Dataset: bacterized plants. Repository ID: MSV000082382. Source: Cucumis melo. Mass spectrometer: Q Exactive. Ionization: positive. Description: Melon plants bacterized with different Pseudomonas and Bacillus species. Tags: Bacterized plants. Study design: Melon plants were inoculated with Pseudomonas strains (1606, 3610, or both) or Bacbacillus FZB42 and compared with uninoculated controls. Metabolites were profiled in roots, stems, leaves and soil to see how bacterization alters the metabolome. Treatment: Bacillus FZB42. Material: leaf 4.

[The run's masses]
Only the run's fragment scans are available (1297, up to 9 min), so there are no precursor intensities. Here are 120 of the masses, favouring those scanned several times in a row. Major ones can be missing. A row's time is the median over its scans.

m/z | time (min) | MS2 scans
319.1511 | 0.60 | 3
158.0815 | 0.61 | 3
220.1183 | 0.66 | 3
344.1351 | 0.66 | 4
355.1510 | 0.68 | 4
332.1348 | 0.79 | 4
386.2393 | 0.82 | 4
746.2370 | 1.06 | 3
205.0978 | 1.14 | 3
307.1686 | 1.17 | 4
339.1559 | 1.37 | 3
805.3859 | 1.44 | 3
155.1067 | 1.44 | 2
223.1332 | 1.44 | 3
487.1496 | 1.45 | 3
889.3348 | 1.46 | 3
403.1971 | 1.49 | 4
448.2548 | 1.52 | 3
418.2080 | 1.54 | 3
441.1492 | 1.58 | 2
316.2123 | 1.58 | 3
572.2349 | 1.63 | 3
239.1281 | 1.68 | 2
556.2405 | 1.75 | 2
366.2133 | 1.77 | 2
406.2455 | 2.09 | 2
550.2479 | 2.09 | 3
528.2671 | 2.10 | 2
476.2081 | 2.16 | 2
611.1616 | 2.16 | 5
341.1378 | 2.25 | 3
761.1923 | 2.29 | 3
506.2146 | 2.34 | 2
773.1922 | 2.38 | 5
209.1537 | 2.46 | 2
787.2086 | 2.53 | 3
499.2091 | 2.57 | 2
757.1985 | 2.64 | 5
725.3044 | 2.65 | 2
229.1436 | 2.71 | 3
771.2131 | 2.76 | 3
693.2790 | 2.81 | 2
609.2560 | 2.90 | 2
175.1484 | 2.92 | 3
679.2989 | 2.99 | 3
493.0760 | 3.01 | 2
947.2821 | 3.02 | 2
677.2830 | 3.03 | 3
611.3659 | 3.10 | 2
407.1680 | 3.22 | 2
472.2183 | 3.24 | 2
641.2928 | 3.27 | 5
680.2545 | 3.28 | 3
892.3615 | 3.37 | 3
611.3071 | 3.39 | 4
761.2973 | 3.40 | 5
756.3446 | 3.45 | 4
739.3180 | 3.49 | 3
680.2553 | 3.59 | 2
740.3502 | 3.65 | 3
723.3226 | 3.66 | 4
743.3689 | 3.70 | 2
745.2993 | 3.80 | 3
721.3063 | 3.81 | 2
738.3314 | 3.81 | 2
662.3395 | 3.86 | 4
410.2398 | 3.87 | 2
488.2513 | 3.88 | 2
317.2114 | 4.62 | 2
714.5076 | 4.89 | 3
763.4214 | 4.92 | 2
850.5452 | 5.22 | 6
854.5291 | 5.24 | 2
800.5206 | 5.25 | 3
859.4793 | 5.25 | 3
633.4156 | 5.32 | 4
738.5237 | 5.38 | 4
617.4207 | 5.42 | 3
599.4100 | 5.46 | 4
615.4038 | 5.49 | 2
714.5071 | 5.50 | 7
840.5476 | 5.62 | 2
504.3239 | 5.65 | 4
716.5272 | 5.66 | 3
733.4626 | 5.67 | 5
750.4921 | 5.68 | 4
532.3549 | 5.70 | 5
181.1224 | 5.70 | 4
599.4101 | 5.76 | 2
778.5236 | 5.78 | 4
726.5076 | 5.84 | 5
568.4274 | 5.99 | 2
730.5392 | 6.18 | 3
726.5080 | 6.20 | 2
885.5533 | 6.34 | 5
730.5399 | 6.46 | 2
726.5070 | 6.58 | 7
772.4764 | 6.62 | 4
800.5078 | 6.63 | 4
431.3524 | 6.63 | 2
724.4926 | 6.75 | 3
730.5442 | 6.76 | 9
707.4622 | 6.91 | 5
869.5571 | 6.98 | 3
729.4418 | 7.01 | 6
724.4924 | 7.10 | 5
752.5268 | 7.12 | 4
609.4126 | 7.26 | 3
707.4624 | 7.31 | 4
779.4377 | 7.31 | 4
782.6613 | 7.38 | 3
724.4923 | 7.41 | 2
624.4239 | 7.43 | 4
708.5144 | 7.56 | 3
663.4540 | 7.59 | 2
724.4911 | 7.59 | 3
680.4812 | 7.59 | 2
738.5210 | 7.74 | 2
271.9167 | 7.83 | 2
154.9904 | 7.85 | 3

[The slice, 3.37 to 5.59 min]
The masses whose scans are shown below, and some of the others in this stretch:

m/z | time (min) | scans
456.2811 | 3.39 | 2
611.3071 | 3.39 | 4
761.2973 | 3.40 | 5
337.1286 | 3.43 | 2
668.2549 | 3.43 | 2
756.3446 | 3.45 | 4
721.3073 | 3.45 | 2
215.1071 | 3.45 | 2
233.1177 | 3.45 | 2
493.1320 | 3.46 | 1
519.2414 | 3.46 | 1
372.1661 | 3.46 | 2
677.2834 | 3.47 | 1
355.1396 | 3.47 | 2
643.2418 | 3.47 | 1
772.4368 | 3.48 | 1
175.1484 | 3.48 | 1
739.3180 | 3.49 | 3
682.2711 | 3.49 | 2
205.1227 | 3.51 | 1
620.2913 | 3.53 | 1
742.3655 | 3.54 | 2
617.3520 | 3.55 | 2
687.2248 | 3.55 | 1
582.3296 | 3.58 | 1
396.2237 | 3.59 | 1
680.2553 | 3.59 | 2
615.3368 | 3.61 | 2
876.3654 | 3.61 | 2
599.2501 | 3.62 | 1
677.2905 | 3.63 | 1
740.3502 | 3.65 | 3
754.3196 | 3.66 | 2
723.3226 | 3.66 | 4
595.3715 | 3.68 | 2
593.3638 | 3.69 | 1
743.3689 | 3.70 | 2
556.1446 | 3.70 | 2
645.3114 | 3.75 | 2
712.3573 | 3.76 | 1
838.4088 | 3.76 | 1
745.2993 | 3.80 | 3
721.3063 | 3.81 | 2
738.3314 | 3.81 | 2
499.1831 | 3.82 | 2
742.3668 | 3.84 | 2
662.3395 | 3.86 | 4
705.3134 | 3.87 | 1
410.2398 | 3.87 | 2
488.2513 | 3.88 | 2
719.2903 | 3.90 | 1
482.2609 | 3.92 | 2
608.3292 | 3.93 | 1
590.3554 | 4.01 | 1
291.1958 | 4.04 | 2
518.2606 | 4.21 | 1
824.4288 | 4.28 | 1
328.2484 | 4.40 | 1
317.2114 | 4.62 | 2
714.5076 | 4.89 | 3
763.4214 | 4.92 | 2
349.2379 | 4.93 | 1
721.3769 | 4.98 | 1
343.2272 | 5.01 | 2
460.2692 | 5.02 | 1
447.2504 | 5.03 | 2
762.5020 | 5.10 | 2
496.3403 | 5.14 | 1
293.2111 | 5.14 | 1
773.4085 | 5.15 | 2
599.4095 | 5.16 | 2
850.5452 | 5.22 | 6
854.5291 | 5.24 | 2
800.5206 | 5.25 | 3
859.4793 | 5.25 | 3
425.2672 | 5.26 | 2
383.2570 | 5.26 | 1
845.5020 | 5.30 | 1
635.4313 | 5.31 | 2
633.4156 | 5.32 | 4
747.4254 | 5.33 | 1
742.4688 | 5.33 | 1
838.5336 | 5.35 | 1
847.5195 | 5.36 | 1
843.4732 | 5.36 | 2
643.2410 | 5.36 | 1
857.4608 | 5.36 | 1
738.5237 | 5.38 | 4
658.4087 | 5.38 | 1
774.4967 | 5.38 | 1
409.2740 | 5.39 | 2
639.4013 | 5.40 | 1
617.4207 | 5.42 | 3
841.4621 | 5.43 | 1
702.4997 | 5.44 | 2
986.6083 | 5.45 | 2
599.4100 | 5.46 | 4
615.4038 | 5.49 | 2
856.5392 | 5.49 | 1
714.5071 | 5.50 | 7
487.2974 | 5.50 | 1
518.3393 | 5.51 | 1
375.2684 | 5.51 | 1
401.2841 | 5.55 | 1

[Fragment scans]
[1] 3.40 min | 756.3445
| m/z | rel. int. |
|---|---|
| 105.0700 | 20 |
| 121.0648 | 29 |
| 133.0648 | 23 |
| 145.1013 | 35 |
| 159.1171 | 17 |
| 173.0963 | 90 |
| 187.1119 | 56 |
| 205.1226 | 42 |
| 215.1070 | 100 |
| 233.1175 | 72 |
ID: Best ion formula, uncertain: C36H54NO16+.
Fragment ions: 233.1175 = C14H17O3+ | 215.1070 = C14H15O2+ | 205.1226 = C13H17O2+ | 187.1119 = C13H15O+ | 173.0963 = C12H13O+ | 159.1171 = C12H15+ | 145.1013 = C11H13+ | 133.0648 = C9H9O+ | 121.0648 = C8H9O+ | 105.0700 = C8H9+

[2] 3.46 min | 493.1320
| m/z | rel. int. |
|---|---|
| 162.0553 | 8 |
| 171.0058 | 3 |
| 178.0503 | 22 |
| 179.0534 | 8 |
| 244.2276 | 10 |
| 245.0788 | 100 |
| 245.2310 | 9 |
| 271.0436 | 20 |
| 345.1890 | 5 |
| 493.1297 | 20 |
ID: C21H26NaO12+; most likely C21H26O12 as [M+Na]+. No structure assigned. Another ion of the same compound would help confirm this.
Fragment ions: 493.1297 = C21H26NaO12+ precursor | 245.0788 = C12H14NaO4+

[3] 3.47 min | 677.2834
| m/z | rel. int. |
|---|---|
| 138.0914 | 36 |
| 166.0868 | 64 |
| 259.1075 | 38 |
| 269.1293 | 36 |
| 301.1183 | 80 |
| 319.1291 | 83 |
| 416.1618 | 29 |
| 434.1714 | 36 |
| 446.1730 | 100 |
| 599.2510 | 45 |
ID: Best ion formula, uncertain: C35H41N4O10+. This scan alone may not settle the call.
Fragment ions: 599.2510 = C33H35N4O7+ | 446.1730 = C25H24N3O5+ | 434.1714 = C24H24N3O5+ | 416.1618 = C24H22N3O4+ | 319.1291 = C16H19N2O5+ | 301.1183 = C16H17N2O4+ | 269.1293 = C16H17N2O2+ | 259.1075 = C14H15N2O3+ | 166.0868 = C9H12NO2+ | 138.0914 = C8H12NO+

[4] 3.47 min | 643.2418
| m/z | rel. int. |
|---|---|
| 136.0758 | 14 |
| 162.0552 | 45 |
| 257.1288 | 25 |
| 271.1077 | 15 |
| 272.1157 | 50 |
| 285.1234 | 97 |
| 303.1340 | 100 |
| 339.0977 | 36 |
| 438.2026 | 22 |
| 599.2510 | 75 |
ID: Mass differences fit CO2 to 599.2510. Tentative formulas, best first: C34H35N4O9+ 0.13. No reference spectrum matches.

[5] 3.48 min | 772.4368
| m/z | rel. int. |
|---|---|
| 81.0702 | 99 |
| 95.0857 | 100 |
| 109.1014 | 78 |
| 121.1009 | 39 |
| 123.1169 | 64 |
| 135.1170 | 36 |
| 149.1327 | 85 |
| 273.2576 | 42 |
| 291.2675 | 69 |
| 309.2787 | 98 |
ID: By mass alone: 149.1327 C11H17+, 135.1170 C10H15+, 123.1169 C9H15+, 121.1009 C9H13+, 109.1014 C8H13+, 95.0857 C7H11+, 81.0702 C6H9+. No confident formula. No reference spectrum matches.

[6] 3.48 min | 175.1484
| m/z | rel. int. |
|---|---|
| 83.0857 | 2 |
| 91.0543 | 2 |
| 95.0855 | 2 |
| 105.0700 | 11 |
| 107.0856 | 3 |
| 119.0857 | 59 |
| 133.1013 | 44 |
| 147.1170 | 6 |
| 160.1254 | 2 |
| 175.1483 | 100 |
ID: Ion formula C13H19+; adduct and structure open.
Fragment ions: 175.1483 = C13H19+ precursor | 147.1170 = C11H15+ | 133.1013 = C10H13+ | 119.0857 = C9H11+ | 107.0856 = C8H11+ | 105.0700 = C8H9+ | 91.0543 = C7H7+

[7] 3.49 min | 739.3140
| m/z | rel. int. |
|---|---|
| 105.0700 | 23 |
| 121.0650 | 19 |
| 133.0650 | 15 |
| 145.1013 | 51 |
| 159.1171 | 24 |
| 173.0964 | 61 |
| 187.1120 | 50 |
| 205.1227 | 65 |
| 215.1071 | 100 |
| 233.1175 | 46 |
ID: Best ion formula, uncertain: C36H51O16+. Another ion of the same compound would help confirm this.
Fragment ions: 233.1175 = C14H17O3+ | 215.1071 = C14H15O2+ | 205.1227 = C13H17O2+ | 187.1120 = C13H15O+ | 173.0964 = C12H13O+ | 159.1171 = C12H15+ | 145.1013 = C11H13+ | 133.0650 = C9H9O+ | 121.0650 = C8H9O+ | 105.0700 = C8H9+

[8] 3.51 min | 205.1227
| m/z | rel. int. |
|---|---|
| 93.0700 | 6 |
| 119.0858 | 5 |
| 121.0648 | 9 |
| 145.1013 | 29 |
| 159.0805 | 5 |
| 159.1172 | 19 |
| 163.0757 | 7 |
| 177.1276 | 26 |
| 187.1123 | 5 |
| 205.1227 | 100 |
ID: Ion formula C13H17O2+; adduct and structure open.
Fragment ions: 205.1227 = C13H17O2+ precursor | 187.1123 = C13H15O+ | 177.1276 = C12H17O+ | 163.0757 = C10H11O2+ | 159.1172 = C12H15+ | 159.0805 = C11H11O+ | 145.1013 = C11H13+ | 121.0648 = C8H9O+ | 119.0858 = C9H11+ | 93.0700 = C7H9+

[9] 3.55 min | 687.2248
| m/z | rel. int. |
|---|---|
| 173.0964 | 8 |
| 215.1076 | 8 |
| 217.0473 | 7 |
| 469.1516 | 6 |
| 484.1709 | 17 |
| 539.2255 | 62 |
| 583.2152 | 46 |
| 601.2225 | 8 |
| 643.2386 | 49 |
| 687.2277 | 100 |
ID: Mass differences fit C3H2O3 to 601.2225. Tentative formulas, best first: C32H40NaO15+ 0.37; C29H39N2O17+ 0.18. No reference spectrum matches.

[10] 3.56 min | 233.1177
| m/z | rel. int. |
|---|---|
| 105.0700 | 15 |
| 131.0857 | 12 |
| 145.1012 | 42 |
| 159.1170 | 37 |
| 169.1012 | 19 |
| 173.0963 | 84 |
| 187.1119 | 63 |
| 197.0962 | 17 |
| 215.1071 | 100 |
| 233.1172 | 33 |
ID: Ion formula C14H17O3+; adduct and structure open.
Fragment ions: 233.1172 = C14H17O3+ precursor | 215.1071 = C14H15O2+ | 197.0962 = C14H13O+ | 187.1119 = C13H15O+ | 173.0963 = C12H13O+ | 169.1012 = C13H13+ | 159.1170 = C12H15+ | 145.1012 = C11H13+ | 131.0857 = C10H11+ | 105.0700 = C8H9+

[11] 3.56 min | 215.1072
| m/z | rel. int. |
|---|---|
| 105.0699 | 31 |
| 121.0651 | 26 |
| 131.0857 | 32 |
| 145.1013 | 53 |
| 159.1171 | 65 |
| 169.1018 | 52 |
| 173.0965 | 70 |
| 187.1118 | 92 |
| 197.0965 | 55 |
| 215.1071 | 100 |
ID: Ion formula C14H15O2+; adduct and structure open.
Fragment ions: 215.1071 = C14H15O2+ precursor | 197.0965 = C14H13O+ | 187.1118 = C13H15O+ | 173.0965 = C12H13O+ | 169.1018 = C13H13+ | 159.1171 = C12H15+ | 145.1013 = C11H13+ | 131.0857 = C10H11+ | 121.0651 = C8H9O+ | 105.0699 = C8H9+

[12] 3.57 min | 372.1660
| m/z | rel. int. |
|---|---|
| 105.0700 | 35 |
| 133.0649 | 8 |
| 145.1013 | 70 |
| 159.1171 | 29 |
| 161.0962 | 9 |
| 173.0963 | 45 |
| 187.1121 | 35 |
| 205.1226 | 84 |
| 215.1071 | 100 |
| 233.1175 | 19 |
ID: C17H26NO8+; most likely C17H22O8 as [M+NH4]+. No structure assigned.
Fragment ions: 233.1175 = C14H17O3+ | 215.1071 = C14H15O2+ | 205.1226 = C13H17O2+ | 187.1121 = C13H15O+ | 173.0963 = C12H13O+ | 161.0962 = C11H13O+ | 159.1171 = C12H15+ | 145.1013 = C11H13+ | 133.0649 = C9H9O+ | 105.0700 = C8H9+

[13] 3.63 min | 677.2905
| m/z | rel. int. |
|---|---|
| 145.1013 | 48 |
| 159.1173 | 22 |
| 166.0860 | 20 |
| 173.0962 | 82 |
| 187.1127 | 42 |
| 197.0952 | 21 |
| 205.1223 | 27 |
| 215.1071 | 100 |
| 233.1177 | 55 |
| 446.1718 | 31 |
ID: By mass alone: 159.1173 C12H15+, 145.1013 C11H13+. No confident formula. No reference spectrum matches.

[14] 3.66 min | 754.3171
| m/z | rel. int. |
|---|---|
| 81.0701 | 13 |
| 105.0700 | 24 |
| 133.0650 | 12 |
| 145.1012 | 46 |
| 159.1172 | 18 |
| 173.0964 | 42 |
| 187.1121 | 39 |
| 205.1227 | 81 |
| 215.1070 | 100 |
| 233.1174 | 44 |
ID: C32H52NO19+ fits the precursor's mass; [M+NH4]+ of C32H48O19. Structure not assigned.
Fragment ions: 233.1174 = C14H17O3+ | 215.1070 = C14H15O2+ | 205.1227 = C13H17O2+ | 187.1121 = C13H15O+ | 173.0964 = C12H13O+ | 159.1172 = C12H15+ | 145.1012 = C11H13+ | 133.0650 = C9H9O+ | 105.0700 = C8H9+ | 81.0701 = C6H9+

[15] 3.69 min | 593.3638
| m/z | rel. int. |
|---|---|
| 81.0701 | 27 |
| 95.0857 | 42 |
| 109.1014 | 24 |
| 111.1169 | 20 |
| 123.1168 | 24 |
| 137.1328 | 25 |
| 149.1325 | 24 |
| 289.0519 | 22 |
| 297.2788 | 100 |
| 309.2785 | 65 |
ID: By mass alone: 149.1325 C11H17+, 137.1328 C10H17+, 123.1168 C9H15+, 111.1169 C8H15+, 109.1014 C8H13+, 95.0857 C7H11+, 81.0701 C6H9+. Tentative formulas, best first: C40H49O4+ 0.35. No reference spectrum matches.

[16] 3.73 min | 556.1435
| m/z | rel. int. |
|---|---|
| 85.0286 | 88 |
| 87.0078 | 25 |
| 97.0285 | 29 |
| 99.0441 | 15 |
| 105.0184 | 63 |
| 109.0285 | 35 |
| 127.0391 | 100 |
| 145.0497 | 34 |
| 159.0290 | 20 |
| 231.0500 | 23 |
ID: By mass alone: 105.0184 C3H5O4+, 87.0078 C3H3O3+, 85.0286 C4H5O2+. Tentative formulas, best first: C20H31NO15P+ 0.26. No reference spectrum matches.

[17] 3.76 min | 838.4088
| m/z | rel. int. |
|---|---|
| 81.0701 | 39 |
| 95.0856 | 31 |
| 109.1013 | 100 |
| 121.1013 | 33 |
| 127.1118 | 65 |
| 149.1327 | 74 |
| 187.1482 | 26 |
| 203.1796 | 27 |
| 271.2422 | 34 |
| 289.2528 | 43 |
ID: By mass alone: 149.1327 C11H17+, 121.1013 C9H13+, 109.1013 C8H13+, 95.0856 C7H11+, 81.0701 C6H9+. No confident formula. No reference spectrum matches.

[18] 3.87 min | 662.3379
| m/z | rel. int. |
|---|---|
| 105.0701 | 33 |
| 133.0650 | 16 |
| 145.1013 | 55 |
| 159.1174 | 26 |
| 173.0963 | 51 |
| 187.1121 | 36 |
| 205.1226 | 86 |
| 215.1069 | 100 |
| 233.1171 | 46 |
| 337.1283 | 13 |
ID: Tentative formulas, best first: C31H52NO14+ 0.55. If right, neutral C31H48O14, [M+NH4]+. If C31H52NO14+: assigned ions: 337.1283 C17H21O7+, 233.1171 C14H17O3+, 215.1069 C14H15O2+, 205.1226 C13H17O2+, 187.1121 C13H15O+, 173.0963 C12H13O+, 159.1174 C12H15+, 145.1013 C11H13+, 133.0650 C9H9O+, 105.0701 C8H9+. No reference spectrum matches.

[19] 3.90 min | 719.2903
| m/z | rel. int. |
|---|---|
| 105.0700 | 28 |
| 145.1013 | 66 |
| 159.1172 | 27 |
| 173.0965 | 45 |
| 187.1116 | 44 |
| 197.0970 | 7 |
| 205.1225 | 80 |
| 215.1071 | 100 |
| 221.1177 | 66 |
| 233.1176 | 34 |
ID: By mass alone: 159.1172 C12H15+, 145.1013 C11H13+, 105.0700 C8H9+. Tentative formulas, best first: C36H47O15+ 0.46. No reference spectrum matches.

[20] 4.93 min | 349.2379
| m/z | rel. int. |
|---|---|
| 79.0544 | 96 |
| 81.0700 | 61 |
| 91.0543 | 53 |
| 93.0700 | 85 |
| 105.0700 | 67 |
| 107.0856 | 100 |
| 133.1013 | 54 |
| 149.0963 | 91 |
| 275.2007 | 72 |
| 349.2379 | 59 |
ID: Tentatively the lipid MG 18:4;O (C21H34O5, [M+H-H2O]+).
Fragment ions: 349.2379 = C21H33O4+ precursor | 275.2007 = C18H27O2+ | 149.0963 = C10H13O+ | 133.1013 = C10H13+ | 107.0856 = C8H11+ | 105.0700 = C8H9+ | 93.0700 = C7H9+ | 91.0543 = C7H7+ | 81.0700 = C6H9+ | 79.0544 = C6H7+

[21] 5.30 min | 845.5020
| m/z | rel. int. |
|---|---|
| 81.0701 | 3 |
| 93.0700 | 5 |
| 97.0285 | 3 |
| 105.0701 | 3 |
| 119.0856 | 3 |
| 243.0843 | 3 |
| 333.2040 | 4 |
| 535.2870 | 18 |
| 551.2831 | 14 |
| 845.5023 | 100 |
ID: Best ion formula, uncertain: C45H74NaO13+. This scan alone may not settle the call.
Fragment ions: 845.5023 = C45H74NaO13+ precursor | 535.2870 = C27H44NaO9+ | 333.2040 = C18H30NaO4+ | 243.0843 = C9H16NaO6+ | 119.0856 = C9H11+ | 105.0701 = C8H9+ | 97.0285 = C5H5O2+ | 93.0700 = C7H9+ | 81.0701 = C6H9+

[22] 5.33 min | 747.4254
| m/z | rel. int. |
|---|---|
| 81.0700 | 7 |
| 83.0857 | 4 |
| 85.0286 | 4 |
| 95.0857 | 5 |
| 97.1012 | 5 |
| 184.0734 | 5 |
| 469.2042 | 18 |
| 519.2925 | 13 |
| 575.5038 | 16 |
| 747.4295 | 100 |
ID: C39H64NaO12+; most likely C39H64O12 as [M+Na]+. No structure assigned. This scan alone may not settle the call.
Fragment ions: 747.4295 = C39H64NaO12+ precursor | 519.2925 = C27H44NaO8+ | 469.2042 = C21H34NaO10+ | 97.1012 = C7H13+ | 95.0857 = C7H11+ | 85.0286 = C4H5O2+ | 83.0857 = C6H11+ | 81.0700 = C6H9+

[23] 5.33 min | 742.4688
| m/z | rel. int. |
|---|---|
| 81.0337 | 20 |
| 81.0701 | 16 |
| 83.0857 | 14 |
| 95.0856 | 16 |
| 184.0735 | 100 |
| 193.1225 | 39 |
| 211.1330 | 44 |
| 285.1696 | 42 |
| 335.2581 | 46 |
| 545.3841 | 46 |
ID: Comes out with scan 22, and the two masses fit one molecule, C39H64O12, as [M+Na]+ there and [M+NH4]+ here. From this scan alone: By mass alone: 95.0856 C7H11+, 83.0857 C6H11+, 81.0701 C6H9+, 81.0337 C5H5O+. Tentative formulas, best first: C46H64NO7+ 0.17; C39H69NO10P+ 0.13. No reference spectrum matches.

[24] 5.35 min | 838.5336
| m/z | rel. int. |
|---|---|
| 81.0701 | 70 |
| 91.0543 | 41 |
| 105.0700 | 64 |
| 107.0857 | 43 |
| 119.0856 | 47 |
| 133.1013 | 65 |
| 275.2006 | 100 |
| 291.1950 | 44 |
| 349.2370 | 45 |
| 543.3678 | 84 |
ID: Best ion formula, uncertain: C45H76NO13+.
Fragment ions: 543.3678 = C33H51O6+ | 349.2370 = C21H33O4+ | 291.1950 = C18H27O3+ | 275.2006 = C18H27O2+ | 133.1013 = C10H13+ | 119.0856 = C9H11+ | 107.0857 = C8H11+ | 105.0700 = C8H9+ | 91.0543 = C7H7+ | 81.0701 = C6H9+

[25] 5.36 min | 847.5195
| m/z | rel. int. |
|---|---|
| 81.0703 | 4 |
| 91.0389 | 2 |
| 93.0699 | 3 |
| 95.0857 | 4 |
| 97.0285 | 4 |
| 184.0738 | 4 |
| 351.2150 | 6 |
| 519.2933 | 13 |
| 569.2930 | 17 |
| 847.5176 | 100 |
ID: C45H76NaO13+; most likely C45H76O13 as [M+Na]+. No structure assigned. This scan alone may not settle the call.
Fragment ions: 847.5176 = C45H76NaO13+ precursor | 97.0285 = C5H5O2+ | 95.0857 = C7H11+ | 93.0699 = C7H9+ | 91.0389 = C3H7O3+ | 81.0703 = C6H9+

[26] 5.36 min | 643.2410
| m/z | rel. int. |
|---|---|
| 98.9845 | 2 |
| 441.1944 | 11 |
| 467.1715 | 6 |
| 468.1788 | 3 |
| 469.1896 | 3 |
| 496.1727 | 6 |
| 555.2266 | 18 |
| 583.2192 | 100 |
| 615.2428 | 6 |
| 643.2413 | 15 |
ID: C34H35N4O9+; most likely C34H34N4O9 as [M+H]+. No structure assigned.
Fragment ions: 643.2413 = C34H35N4O9+ precursor | 615.2428 = C33H35N4O8+ | 583.2192 = C32H31N4O7+ | 555.2266 = C31H31N4O6+ | 496.1727 = C25H26N3O8+

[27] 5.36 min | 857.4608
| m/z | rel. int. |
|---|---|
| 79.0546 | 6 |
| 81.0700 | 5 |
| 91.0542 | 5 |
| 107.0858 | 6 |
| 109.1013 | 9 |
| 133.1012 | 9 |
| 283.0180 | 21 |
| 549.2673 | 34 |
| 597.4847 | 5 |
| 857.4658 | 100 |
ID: By mass alone: 133.1012 C10H13+, 109.1013 C8H13+, 107.0858 C8H11+, 91.0542 C7H7+, 81.0700 C6H9+, 79.0546 C6H7+. No confident formula. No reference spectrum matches.

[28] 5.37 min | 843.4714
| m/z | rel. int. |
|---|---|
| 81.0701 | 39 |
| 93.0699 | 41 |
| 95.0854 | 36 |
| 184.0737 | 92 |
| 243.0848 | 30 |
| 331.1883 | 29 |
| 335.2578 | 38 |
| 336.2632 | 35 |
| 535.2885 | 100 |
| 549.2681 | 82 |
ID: By mass alone: 95.0854 C7H11+, 93.0699 C7H9+, 81.0701 C6H9+. No confident formula. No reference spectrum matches.

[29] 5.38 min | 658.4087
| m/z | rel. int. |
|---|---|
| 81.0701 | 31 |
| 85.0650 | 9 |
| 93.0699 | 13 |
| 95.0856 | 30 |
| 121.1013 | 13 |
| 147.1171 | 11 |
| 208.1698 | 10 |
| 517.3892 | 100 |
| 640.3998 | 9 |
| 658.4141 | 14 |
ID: Best ion formula, uncertain: C34H61NO9P+.
Fragment ions: 658.4141 = C34H61NO9P+ precursor | 640.3998 = C34H59NO8P+ | 517.3892 = C32H53O5+ | 208.1698 = C13H22NO+ | 147.1171 = C11H15+ | 121.1013 = C9H13+ | 95.0856 = C7H11+ | 93.0699 = C7H9+ | 85.0650 = C5H9O+ | 81.0701 = C6H9+

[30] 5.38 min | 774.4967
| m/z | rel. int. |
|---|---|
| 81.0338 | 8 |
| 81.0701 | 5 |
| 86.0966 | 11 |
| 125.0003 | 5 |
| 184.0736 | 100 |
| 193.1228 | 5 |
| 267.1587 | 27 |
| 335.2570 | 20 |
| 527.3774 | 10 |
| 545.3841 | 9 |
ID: By mass alone: 86.0966 C5H12N+, 81.0701 C6H9+, 81.0338 C5H5O+. No confident formula. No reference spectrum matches.

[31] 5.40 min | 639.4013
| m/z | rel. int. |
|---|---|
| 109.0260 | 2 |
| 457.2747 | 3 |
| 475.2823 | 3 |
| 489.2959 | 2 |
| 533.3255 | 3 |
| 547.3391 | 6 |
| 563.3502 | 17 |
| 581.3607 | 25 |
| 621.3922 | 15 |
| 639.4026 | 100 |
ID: C40H56NaO5+; most likely C40H56O5 as [M+Na]+. No structure assigned. Another ion of the same compound would help confirm this.
Fragment ions: 639.4026 = C40H56NaO5+ precursor | 621.3922 = C40H54NaO4+ | 489.2959 = C30H42NaO4+ | 457.2747 = C31H37O3+ | 109.0260 = C4H6NaO2+

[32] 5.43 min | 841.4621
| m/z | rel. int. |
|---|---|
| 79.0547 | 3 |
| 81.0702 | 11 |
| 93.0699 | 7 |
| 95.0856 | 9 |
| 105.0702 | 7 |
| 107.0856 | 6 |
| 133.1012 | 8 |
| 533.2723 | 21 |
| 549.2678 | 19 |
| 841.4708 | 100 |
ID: By mass alone: 133.1012 C10H13+, 107.0856 C8H11+, 105.0702 C8H9+, 95.0856 C7H11+, 93.0699 C7H9+, 81.0702 C6H9+, 79.0547 C6H7+. No confident formula. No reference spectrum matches.

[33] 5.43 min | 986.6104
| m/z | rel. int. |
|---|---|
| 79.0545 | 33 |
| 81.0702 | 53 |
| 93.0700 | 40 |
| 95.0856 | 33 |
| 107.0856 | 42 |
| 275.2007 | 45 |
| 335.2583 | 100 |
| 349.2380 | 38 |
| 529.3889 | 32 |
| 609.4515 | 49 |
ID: By mass alone: 107.0856 C8H11+, 95.0856 C7H11+, 93.0700 C7H9+, 81.0702 C6H9+, 79.0545 C6H7+. No confident formula. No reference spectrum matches.

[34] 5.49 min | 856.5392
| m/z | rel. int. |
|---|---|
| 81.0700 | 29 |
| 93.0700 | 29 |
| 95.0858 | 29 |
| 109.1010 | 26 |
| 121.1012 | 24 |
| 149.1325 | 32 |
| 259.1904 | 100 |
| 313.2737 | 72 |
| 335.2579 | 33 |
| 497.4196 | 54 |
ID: By mass alone: 149.1325 C11H17+, 121.1012 C9H13+, 109.1010 C8H13+, 95.0858 C7H11+, 93.0700 C7H9+, 81.0700 C6H9+. No confident formula. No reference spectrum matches.

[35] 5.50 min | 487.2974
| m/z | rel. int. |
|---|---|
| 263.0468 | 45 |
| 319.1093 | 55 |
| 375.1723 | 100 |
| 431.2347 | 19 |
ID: [M+H]+ of C29H43O4P; best candidate, uncertain: CC(C)(C)c1cc2c(c(C(C)(C)C)c1)OP(=O)(O)Oc1c(cc(C(C)(C)C)cc1C(C)(C)C)C2.
Ranked candidates for C29H43O4P [M+H]+: CC(C)(C)c1cc2c(c(C(C)(C)C)c1)OP(=O)(O)Oc1c(cc(C(C)(C)C)cc1C(C)(C)C)C2 0.54 | CC(C)(C)c1ccc2c(C(C)(C)C)c1Cc1c(C(C)(C)C)ccc(c1C(C)(C)C)OP(=O)(O)O2 0.04 | COP1(=O)Oc2c(cc(C(C)(C)C)cc2C(C)(C)C)-c2cc(C(C)(C)C)cc(C(C)(C)C)c2O1 0.04 | CC(C)(C)c1cc2c(c(C(C)(C)C)c1)Cc1c(cc(C(C)(C)C)cc1C(C)(C)C)OP(=O)(O)O2 0.04 | not listed 0.34
Fragment ions: 431.2347 = C25H36O4P+ | 375.1723 = C21H28O4P+ | 319.1093 = C17H20O4P+ | 263.0468 = C13H12O4P+

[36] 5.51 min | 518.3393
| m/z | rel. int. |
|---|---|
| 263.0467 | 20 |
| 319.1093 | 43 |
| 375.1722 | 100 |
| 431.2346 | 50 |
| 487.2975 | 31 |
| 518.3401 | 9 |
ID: Mass differences fit CH5N to 487.2975. Tentative formulas, best first: C30H49NO4P+ 0.30. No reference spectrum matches.

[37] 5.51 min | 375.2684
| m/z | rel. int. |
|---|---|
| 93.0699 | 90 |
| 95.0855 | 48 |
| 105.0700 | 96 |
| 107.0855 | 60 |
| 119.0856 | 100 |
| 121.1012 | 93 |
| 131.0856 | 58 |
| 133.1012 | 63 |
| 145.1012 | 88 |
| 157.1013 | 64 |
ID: Best ion formula, uncertain: C27H35O+.
Ranked candidates: 3-hydroxy-10'-apo-alpha-carotenal, CC(C=CC=O)=CC=CC=C(C)C=CC=C(C)C=CC1C(C)=CC(O)CC1(C)C as [M+H-H2O]+ 0.13 | CC(C=CC=O)=CC=CC=C(C)C=CC=C(C)C=CC1C(C)=CC=CC1(C)C as [M+H]+ (in silico) 0.09 | not listed 0.78
Fragment ions: 157.1013 = C12H13+ | 145.1012 = C11H13+ | 133.1012 = C10H13+ | 131.0856 = C10H11+ | 121.1012 = C9H13+ | 119.0856 = C9H11+ | 107.0855 = C8H11+ | 105.0700 = C8H9+ | 95.0855 = C7H11+ | 93.0699 = C7H9+

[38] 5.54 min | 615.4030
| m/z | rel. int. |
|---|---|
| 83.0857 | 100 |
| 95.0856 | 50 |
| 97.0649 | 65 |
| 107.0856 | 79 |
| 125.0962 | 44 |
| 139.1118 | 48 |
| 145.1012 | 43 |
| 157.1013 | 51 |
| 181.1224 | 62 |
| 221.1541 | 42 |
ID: Best ion formula, uncertain: C40H55O5+. Another ion of the same compound would help confirm this.
Fragment ions: 221.1541 = C14H21O2+ | 181.1224 = C11H17O2+ | 157.1013 = C12H13+ | 145.1012 = C11H13+ | 139.1118 = C9H15O+ | 125.0962 = C8H13O+ | 107.0856 = C8H11+ | 97.0649 = C6H9O+ | 95.0856 = C7H11+ | 83.0857 = C6H11+

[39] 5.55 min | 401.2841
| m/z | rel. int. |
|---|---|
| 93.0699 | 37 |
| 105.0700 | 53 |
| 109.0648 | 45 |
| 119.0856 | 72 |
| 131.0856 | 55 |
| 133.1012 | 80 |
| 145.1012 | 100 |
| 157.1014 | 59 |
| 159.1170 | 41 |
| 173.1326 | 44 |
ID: Tentative formulas, best first: C29H37O+ 0.83. If C29H37O+: fragment formulas: 173.1326 C13H17+, 159.1170 C12H15+, 157.1014 C12H13+, 145.1012 C11H13+, 133.1012 C10H13+, 131.0856 C10H11+, 119.0856 C9H11+, 109.0648 C7H9O+, 105.0700 C8H9+, 93.0699 C7H9+. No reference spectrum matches.

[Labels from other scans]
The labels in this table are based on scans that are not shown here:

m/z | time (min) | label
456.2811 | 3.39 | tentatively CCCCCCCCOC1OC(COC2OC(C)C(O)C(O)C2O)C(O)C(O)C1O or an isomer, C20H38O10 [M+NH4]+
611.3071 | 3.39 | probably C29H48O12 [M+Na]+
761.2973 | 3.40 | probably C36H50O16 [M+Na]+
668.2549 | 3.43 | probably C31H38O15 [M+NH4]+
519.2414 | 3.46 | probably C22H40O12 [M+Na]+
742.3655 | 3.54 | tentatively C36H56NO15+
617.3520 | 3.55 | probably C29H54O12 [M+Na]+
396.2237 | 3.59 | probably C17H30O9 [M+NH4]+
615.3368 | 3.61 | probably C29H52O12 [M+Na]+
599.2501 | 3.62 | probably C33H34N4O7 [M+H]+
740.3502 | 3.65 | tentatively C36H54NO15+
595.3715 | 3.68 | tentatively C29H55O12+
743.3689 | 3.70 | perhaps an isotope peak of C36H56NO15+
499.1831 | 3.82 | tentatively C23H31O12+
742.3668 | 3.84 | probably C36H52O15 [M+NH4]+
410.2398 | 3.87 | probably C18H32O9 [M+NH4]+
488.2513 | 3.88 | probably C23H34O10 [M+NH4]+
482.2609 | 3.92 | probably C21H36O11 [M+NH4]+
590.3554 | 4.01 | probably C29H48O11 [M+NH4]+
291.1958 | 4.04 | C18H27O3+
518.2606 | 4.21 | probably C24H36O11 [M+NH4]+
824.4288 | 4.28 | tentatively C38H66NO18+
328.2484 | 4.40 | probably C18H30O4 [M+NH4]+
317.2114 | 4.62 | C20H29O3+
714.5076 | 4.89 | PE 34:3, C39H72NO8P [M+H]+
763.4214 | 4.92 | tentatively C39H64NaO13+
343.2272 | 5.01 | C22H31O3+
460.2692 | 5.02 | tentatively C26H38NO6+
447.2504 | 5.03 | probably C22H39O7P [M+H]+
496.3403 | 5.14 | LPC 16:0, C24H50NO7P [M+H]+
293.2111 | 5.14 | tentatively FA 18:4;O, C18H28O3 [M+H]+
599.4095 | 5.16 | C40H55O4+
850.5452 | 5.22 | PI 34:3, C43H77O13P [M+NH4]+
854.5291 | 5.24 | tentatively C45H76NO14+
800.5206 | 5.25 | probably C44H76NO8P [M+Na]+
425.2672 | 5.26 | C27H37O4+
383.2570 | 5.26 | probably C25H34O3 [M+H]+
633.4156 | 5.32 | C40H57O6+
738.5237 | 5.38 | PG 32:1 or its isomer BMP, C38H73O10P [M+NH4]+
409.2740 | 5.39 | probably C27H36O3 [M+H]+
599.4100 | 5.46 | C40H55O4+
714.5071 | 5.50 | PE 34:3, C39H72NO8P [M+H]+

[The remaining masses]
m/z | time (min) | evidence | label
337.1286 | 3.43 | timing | probably [M+H-H2O]+ of the molecule that gives 372.1661 (C17H22O8)
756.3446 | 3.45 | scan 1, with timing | probably [M+NH4]+ of the molecule that gives 761.2973 (C36H50O16)
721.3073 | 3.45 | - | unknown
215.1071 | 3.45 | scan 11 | C14H15O2+
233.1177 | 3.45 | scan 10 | C14H17O3+
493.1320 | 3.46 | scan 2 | probably C21H26O12 [M+Na]+
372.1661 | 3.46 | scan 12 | probably C17H22O8 [M+NH4]+
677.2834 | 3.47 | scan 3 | tentatively C35H41N4O10+
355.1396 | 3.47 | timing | probably [M+H]+ of the molecule that gives 372.1661 (C17H22O8)
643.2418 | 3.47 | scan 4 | unknown
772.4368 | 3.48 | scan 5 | unknown
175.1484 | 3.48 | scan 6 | C13H19+
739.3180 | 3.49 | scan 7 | tentatively C36H51O16+
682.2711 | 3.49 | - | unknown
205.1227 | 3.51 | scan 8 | C13H17O2+
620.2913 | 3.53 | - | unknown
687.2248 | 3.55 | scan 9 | unknown
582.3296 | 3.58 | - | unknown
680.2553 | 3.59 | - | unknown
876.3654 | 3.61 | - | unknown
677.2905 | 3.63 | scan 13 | unknown
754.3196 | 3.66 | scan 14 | probably C32H48O19 [M+NH4]+
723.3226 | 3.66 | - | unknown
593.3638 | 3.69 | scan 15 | unknown
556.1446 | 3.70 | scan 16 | unknown
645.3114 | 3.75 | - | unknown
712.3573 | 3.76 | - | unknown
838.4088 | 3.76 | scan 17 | unknown
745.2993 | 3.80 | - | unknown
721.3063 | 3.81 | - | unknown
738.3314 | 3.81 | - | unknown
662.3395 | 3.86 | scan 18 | unknown
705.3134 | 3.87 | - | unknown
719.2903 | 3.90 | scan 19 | unknown
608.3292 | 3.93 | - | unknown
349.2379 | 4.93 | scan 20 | tentatively MG 18:4;O, C21H34O5 [M+H-H2O]+
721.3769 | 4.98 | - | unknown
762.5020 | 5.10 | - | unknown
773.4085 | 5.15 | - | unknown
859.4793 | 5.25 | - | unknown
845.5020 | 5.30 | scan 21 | tentatively C45H74NaO13+
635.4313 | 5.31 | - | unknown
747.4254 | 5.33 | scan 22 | probably C39H64O12 [M+Na]+
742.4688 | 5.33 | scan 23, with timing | probably [M+NH4]+ of the molecule that gives 747.4254 (C39H64O12)
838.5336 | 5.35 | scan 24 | tentatively C45H76NO13+
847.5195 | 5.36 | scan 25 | probably C45H76O13 [M+Na]+
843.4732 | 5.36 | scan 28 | unknown
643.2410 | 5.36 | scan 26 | probably C34H34N4O9 [M+H]+
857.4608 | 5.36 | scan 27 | unknown
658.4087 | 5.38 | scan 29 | tentatively C34H61NO9P+
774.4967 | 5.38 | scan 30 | unknown
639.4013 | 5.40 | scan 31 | probably C40H56O5 [M+Na]+
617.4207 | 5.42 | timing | probably [M+H]+ of the molecule that gives 639.4013 (C40H56O5)
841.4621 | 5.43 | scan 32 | unknown
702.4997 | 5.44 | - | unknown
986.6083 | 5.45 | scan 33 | unknown
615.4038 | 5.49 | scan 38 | tentatively C40H55O5+
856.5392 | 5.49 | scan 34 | unknown
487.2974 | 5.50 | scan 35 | tentatively CC(C)(C)c1cc2c(c(C(C)(C)C)c1)OP(=O)(O)Oc1c(cc(C(C)(C)C)cc1C(C)(C)C)C2, C29H43O4P [M+H]+, usually a lab contaminant
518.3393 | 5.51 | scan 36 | unknown
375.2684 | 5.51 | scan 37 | tentatively C27H35O+
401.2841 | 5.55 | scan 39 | unknown

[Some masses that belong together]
- At 3.40 min, 2 masses probably come from one molecule, C36H50O16: 761.2973 [M+Na]+ and 756.3446 [M+NH4]+.
- At 3.46 min, 3 masses probably come from one molecule, C17H22O8: 372.1661 [M+NH4]+, 355.1396 [M+H]+ and 337.1286 [M+H-H2O]+.
- At 5.33 min, 2 masses probably come from one molecule, C39H64O12: 747.4254 [M+Na]+ and 742.4688 [M+NH4]+.
- At 5.40 min, 2 masses probably come from one molecule, C40H56O5: 639.4013 [M+Na]+ and 617.4207 [M+H]+.